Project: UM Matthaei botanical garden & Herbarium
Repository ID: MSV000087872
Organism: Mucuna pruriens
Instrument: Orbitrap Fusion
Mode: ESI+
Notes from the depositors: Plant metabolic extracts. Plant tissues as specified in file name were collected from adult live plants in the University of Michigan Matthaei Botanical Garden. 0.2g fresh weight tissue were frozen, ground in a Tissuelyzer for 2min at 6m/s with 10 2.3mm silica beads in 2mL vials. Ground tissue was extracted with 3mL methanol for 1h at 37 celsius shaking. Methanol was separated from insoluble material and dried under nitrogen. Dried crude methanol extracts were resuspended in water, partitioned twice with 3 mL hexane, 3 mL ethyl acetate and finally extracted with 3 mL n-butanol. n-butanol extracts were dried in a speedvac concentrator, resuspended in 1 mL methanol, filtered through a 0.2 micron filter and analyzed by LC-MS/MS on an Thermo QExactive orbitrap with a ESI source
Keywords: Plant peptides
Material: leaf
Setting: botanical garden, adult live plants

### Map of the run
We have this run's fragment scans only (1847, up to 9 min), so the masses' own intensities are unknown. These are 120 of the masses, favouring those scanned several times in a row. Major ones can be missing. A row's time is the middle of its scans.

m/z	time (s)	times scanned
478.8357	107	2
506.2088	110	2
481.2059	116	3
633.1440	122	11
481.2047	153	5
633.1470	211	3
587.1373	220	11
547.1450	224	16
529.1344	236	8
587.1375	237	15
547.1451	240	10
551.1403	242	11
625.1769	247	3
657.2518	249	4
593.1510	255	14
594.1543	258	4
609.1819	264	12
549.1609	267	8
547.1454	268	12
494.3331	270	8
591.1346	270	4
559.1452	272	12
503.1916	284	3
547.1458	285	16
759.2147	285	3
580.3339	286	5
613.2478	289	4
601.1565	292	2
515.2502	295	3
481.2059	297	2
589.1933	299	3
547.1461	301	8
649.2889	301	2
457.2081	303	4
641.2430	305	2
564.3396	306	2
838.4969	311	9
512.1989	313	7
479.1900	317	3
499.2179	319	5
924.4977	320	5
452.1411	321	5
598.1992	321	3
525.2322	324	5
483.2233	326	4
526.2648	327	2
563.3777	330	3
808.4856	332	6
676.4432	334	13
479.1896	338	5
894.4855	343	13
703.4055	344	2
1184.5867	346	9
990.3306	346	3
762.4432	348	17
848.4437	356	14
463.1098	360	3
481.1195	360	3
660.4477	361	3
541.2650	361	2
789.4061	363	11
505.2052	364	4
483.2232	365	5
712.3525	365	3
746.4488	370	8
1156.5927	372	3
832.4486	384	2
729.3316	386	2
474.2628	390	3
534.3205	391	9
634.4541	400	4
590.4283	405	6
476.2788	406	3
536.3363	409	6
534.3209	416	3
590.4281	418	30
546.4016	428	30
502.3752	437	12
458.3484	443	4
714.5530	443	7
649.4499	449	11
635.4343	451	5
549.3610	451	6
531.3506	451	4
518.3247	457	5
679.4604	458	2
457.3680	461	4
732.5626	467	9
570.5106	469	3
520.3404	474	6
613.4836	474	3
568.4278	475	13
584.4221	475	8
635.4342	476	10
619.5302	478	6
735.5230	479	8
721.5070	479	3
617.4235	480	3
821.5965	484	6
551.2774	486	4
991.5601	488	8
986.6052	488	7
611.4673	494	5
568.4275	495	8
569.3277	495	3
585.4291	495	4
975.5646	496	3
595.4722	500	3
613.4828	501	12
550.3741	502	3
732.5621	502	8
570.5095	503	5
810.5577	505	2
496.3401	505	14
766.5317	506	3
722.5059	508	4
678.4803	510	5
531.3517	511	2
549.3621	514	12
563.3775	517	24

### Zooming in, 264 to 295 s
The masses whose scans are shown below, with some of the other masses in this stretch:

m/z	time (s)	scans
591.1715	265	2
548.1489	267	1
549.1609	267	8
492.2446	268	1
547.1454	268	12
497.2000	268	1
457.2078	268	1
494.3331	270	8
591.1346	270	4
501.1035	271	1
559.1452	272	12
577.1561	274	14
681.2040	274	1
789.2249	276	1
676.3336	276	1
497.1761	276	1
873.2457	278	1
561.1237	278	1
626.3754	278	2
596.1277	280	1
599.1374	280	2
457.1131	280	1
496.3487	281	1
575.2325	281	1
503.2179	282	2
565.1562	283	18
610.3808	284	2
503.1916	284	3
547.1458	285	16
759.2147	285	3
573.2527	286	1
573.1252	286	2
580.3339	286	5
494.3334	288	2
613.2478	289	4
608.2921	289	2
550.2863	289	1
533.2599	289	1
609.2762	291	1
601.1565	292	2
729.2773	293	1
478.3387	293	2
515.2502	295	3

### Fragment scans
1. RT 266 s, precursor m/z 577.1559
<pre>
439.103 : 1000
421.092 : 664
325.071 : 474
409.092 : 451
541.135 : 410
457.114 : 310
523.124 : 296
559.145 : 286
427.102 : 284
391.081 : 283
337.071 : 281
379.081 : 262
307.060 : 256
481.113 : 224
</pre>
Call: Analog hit: 5,7-dihydroxy-3-(4-hydroxyphenyl)-6,8-bis[3,4,5-trihydroxy-6-(hydroxymethyl)oxan-2-yl]chromen-4-one | O=c1c(-c2ccc(O)cc2)coc2c(C3OC(CO)C(O)C(O)C3O)c(O)c(C3OC(CO)C(O)C(O)C3O)c(O)c12 | [M+H]+ | delta -18.0106 | -H2O. Ion formula C27H29O14+. Treat the relationship as a lead only.

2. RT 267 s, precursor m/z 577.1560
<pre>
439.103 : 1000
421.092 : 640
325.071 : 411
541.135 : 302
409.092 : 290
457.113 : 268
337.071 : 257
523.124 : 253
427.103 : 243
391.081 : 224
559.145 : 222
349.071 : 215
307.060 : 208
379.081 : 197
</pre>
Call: Level 3: related to the [M+H]+ ion of 5,7-dihydroxy-3-(4-hydroxyphenyl)-6,8-bis[3,4,5-trihydroxy-6-(hydroxymethyl)oxan-2-yl]chromen-4-one, O=c1c(-c2ccc(O)cc2)coc2c(C3OC(CO)C(O)C(O)C3O)c(O)c(C3OC(CO)C(O)C(O)C3O)c(O)c12, with -H2O (-18.0106 Da). Ion formula C27H29O14+. The link is tentative.

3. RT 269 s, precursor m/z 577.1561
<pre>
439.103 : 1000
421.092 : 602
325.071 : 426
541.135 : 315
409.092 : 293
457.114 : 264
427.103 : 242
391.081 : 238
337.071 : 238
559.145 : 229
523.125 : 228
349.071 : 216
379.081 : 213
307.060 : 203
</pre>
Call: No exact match. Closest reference: 5,7-dihydroxy-3-(4-hydroxyphenyl)-6,8-bis[3,4,5-trihydroxy-6-(hydroxymethyl)oxan-2-yl]chromen-4-one, O=c1c(-c2ccc(O)cc2)coc2c(C3OC(CO)C(O)C(O)C3O)c(O)c(C3OC(CO)C(O)C(O)C3O)c(O)c12 ([M+H]+ 595.1657), shifted by -18.0106 (-H2O). That gives C27H29O14+. The link is tentative.

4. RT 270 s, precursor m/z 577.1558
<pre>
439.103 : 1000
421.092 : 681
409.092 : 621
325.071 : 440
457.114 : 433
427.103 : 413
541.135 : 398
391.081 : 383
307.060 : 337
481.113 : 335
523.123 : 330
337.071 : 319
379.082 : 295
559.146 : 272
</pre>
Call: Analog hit: 5,7-dihydroxy-3-(4-hydroxyphenyl)-6,8-bis[3,4,5-trihydroxy-6-(hydroxymethyl)oxan-2-yl]chromen-4-one | O=c1c(-c2ccc(O)cc2)coc2c(C3OC(CO)C(O)C(O)C3O)c(O)c(C3OC(CO)C(O)C(O)C3O)c(O)c12 | [M+H]+ | delta -18.0106 | -H2O. That gives C27H29O14+. Treat the relationship as a lead only.

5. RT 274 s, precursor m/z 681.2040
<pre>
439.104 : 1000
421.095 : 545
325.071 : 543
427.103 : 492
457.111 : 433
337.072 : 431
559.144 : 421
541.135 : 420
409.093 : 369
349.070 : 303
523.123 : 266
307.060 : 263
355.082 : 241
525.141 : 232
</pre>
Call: Likely formula C31H36O17 ([M+H]+, ion C31H37O17+).

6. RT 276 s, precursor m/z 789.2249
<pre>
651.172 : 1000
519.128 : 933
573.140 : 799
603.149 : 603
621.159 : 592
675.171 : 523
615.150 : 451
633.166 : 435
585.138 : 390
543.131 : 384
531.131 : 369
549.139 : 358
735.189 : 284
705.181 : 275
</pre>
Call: Tentative composition C37H41O19+. A better scan would help confirm this.

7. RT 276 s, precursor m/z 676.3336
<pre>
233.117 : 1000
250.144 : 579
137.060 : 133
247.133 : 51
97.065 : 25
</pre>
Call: Tentative composition C32H52NO14+. The selected precursor is its M+2 isotope peak.

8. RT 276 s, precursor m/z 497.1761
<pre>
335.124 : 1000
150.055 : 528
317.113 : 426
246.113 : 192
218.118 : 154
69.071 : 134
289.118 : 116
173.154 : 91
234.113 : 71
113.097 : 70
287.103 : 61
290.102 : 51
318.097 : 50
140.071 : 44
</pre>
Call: Losses from the precursor: C6H10O5 to 335.124, C6H12O6 to 317.113. Likely formula C22H28N2O11 ([M+H]+, ion C22H29N2O11+).

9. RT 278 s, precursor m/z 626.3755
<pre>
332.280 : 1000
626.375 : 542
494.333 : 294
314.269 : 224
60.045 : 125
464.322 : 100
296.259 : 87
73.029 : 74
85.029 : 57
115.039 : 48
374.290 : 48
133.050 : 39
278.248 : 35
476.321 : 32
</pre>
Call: Likely formula C29H55NO13 ([M+H]+, ion C29H56NO13+).

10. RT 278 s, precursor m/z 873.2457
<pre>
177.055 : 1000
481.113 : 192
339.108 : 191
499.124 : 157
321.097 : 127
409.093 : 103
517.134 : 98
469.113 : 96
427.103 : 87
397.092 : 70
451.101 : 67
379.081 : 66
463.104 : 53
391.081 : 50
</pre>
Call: Likely formula C41H44O21 ([M+H]+, ion C41H45O21+).

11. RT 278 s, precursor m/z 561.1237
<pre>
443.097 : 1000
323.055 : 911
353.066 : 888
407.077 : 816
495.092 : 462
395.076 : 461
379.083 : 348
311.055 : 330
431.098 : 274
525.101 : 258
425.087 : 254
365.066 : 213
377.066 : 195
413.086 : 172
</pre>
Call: Tentative composition C26H25O14+.

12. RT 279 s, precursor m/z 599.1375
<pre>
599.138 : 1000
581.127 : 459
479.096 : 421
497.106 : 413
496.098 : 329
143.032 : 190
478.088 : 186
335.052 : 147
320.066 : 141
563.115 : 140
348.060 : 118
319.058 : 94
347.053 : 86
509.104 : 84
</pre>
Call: Likely formula C27H28O14 ([M+Na]+, ion C27H28NaO14+).

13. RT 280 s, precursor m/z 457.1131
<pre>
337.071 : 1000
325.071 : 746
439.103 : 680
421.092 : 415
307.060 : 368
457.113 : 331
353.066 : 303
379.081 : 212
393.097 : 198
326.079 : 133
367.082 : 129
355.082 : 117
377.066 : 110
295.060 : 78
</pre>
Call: The ion is C23H21O10+. Possibly formed in the source.

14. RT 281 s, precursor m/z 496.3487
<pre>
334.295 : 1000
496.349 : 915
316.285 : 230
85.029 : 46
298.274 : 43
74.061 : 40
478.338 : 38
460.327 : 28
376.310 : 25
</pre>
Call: Formula only (level 4): ion C24H50NO9+; adduct uncertain.

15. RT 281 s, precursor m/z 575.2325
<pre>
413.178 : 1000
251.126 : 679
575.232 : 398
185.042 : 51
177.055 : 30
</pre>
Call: Likely formula C24H40O14 ([M+Na]+, ion C24H40NaO14+). Class: Fatty Acyls.

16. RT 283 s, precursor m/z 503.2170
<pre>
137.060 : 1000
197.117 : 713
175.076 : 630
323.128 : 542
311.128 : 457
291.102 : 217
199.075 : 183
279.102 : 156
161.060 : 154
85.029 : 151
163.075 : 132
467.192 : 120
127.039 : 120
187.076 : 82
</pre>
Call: Small ions: 127.039 C6H7O3+, 85.029 C4H5O2+. Candidate ion formulas, none certain: C29H31N2O6+ 0.08.

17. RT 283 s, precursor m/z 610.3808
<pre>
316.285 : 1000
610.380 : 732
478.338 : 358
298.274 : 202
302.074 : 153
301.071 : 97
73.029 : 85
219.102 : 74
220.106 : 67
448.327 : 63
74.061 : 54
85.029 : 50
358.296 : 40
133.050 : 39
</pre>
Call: Losses from the precursor: C5H8O4 to 478.338. Small ions: 74.061 C3H8NO+.

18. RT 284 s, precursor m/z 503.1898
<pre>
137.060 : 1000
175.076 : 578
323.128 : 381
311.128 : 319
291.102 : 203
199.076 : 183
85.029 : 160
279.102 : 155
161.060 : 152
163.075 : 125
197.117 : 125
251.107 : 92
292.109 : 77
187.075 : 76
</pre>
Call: The ion is C26H31O10+.

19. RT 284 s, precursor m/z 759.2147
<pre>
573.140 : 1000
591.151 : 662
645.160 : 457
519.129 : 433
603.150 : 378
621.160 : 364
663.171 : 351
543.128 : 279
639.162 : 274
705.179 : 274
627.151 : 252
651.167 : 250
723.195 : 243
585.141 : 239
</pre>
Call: Losses from the precursor: 2 H2O to 723.195. Tentative composition C36H39O18+.

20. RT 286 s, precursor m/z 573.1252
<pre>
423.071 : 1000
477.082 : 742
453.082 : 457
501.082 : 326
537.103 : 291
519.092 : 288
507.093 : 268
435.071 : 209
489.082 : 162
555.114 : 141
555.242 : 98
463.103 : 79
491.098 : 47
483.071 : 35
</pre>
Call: Losses from the precursor: H2O to 555.114, 2 H2O to 537.103, 3 H2O to 519.092. Likely formula C27H24O14 ([M+H]+, ion C27H25O14+).

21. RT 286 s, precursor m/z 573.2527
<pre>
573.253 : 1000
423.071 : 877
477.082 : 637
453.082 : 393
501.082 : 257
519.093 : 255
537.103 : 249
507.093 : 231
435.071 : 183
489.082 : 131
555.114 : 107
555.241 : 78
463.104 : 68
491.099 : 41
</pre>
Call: Tentative composition C27H41O13+. A better scan would help confirm this. Much of the strong signal is not assigned to this ion.

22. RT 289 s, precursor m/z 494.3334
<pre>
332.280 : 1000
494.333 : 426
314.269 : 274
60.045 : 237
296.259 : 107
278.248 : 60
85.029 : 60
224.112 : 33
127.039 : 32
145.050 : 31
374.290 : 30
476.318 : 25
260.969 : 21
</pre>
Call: Likely formula C24H47NO9 ([M+H]+, ion C24H48NO9+). Class: Fatty Acyls.

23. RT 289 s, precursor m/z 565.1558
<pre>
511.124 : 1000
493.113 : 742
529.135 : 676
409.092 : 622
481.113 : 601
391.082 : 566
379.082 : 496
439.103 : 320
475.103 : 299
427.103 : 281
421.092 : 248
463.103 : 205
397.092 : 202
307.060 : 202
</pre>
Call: Neutral formula C26H28O14 ([M+H]+); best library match Isoschaftoside, SMILES O=c1cc(-c2ccc(O)cc2)oc2c(C3OC(CO)C(O)C(O)C3O)c(O)c(C3OCC(O)C(O)C3O)c(O)c12. The spectrum does not separate it from Schaftoside (O=c1cc(-c2ccc(O)cc2)oc2c(C3OCC(O)C(O)C3O)c(O)c(C3OC(CO)C(O)C(O)C3O)c(O)c12). (Phenylpropanoids and polyketides > Flavonoids)

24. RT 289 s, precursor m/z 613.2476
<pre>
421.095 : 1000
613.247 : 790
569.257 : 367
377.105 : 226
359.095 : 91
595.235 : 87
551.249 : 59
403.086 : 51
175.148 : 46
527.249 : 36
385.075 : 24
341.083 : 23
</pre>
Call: Likely formula C27H42O14 ([M+Na]+, ion C27H42NaO14+).

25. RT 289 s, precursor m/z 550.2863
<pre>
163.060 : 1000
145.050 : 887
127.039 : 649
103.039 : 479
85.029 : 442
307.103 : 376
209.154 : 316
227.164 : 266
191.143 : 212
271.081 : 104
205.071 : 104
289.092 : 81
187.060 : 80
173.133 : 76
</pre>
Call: Likely formula C25H40O12 ([M+NH4]+, ion C25H44NO12+).

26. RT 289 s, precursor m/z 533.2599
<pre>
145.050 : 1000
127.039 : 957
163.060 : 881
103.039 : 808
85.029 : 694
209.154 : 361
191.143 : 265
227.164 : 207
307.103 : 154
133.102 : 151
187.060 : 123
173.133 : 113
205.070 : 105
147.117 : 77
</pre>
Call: Elutes with scan 25, and the two masses fit one molecule, C25H40O12, as [M+NH4]+ there and [M+H]+ here. So this ion is probably C25H41O12+.

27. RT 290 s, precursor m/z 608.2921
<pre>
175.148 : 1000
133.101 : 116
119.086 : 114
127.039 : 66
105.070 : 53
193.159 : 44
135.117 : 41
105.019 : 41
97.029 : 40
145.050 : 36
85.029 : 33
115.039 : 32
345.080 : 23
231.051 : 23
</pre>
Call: Comes out with scan 24, and together they fit one molecule, C27H42O14, as [M+Na]+ there and [M+NH4]+ here. So this ion is probably C27H46NO14+.

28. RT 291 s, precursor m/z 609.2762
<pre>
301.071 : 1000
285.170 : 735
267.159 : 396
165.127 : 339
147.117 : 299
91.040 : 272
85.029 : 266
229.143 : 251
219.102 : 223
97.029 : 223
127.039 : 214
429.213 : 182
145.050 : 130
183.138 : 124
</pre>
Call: The ion is C27H45O15+.

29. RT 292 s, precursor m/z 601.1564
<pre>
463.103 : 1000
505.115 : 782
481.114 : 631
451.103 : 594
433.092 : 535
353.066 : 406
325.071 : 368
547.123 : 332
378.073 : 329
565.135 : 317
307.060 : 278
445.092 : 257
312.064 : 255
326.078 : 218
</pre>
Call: Losses from the precursor: 2 H2O to 565.135. Likely formula C29H28O14 ([M+H]+, ion C29H29O14+).

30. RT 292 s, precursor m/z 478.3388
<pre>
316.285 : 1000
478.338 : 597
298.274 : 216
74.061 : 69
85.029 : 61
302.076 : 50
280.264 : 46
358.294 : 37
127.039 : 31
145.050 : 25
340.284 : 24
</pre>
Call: Losses from the precursor: C6H10O5 to 316.285, C6H12O6 to 298.274. A weak lead: HexCer 18:0;O2, C24H47NO8, [M+H]+.

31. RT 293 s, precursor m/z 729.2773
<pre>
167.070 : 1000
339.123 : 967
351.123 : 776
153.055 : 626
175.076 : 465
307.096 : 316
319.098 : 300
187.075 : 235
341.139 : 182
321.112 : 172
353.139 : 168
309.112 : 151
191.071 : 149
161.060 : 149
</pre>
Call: The ion is C37H45O15+.

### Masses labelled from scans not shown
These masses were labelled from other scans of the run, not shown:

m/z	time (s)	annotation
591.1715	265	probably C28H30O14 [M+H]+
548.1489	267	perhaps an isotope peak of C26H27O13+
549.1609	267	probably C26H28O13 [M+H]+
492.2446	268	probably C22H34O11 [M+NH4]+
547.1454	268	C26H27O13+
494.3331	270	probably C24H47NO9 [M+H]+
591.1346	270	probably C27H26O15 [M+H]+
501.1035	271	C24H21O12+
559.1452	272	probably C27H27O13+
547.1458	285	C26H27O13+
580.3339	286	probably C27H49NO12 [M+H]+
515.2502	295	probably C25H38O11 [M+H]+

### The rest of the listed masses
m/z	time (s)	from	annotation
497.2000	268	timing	probably [M+Na]+ of the molecule that gives 492.2446 (C22H34O11)
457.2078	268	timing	probably [M+H-H2O]+ of the molecule that gives 492.2446 (C22H34O11)
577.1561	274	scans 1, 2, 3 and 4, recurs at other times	C27H29O14+ (perhaps background, or a peak's tail)
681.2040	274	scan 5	probably C31H36O17 [M+H]+
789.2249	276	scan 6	tentatively C37H41O19+
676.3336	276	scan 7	perhaps an isotope peak of C32H52NO14+
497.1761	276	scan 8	probably C22H28N2O11 [M+H]+
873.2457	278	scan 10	probably C41H44O21 [M+H]+
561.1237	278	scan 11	tentatively C26H25O14+
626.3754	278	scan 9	probably C29H55NO13 [M+H]+
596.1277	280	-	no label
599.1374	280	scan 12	probably C27H28O14 [M+Na]+
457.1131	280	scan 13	C23H21O10+
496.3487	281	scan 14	C24H50NO9+
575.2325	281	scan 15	probably C24H40O14 [M+Na]+
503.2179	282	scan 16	no label
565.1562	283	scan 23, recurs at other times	putatively Isoschaftoside or an isomer, C26H28O14 [M+H]+ (perhaps background, or a peak's tail)
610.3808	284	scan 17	no label
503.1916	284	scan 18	C26H31O10+
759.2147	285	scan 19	tentatively C36H39O18+
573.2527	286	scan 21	tentatively C27H41O13+ (the spectrum may be mixed)
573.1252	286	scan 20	probably C27H24O14 [M+H]+
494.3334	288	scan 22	probably C24H47NO9 [M+H]+
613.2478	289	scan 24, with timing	probably [M+Na]+ of the molecule that gives 608.2921 (C27H42O14)
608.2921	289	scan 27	probably C27H42O14 [M+NH4]+
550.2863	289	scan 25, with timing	probably [M+NH4]+ of the molecule that gives 533.2599 (C25H40O12)
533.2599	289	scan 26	probably C25H40O12 [M+H]+
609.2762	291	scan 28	C27H45O15+
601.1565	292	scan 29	probably C29H28O14 [M+H]+
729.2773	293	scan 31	C37H45O15+
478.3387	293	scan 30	tentatively HexCer 18:0;O2, C24H47NO8 [M+H]+

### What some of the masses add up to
- At 268 s, 3 masses probably come from one molecule, C22H34O11: 492.2446 [M+NH4]+, 497.2000 [M+Na]+ and 457.2078 [M+H-H2O]+.
- At 289 s, 2 masses probably come from one molecule, C27H42O14: 608.2921 [M+NH4]+ and 613.2478 [M+Na]+.
- At 289 s, 2 masses probably come from one molecule, C25H40O12: 533.2599 [M+H]+ and 550.2863 [M+NH4]+.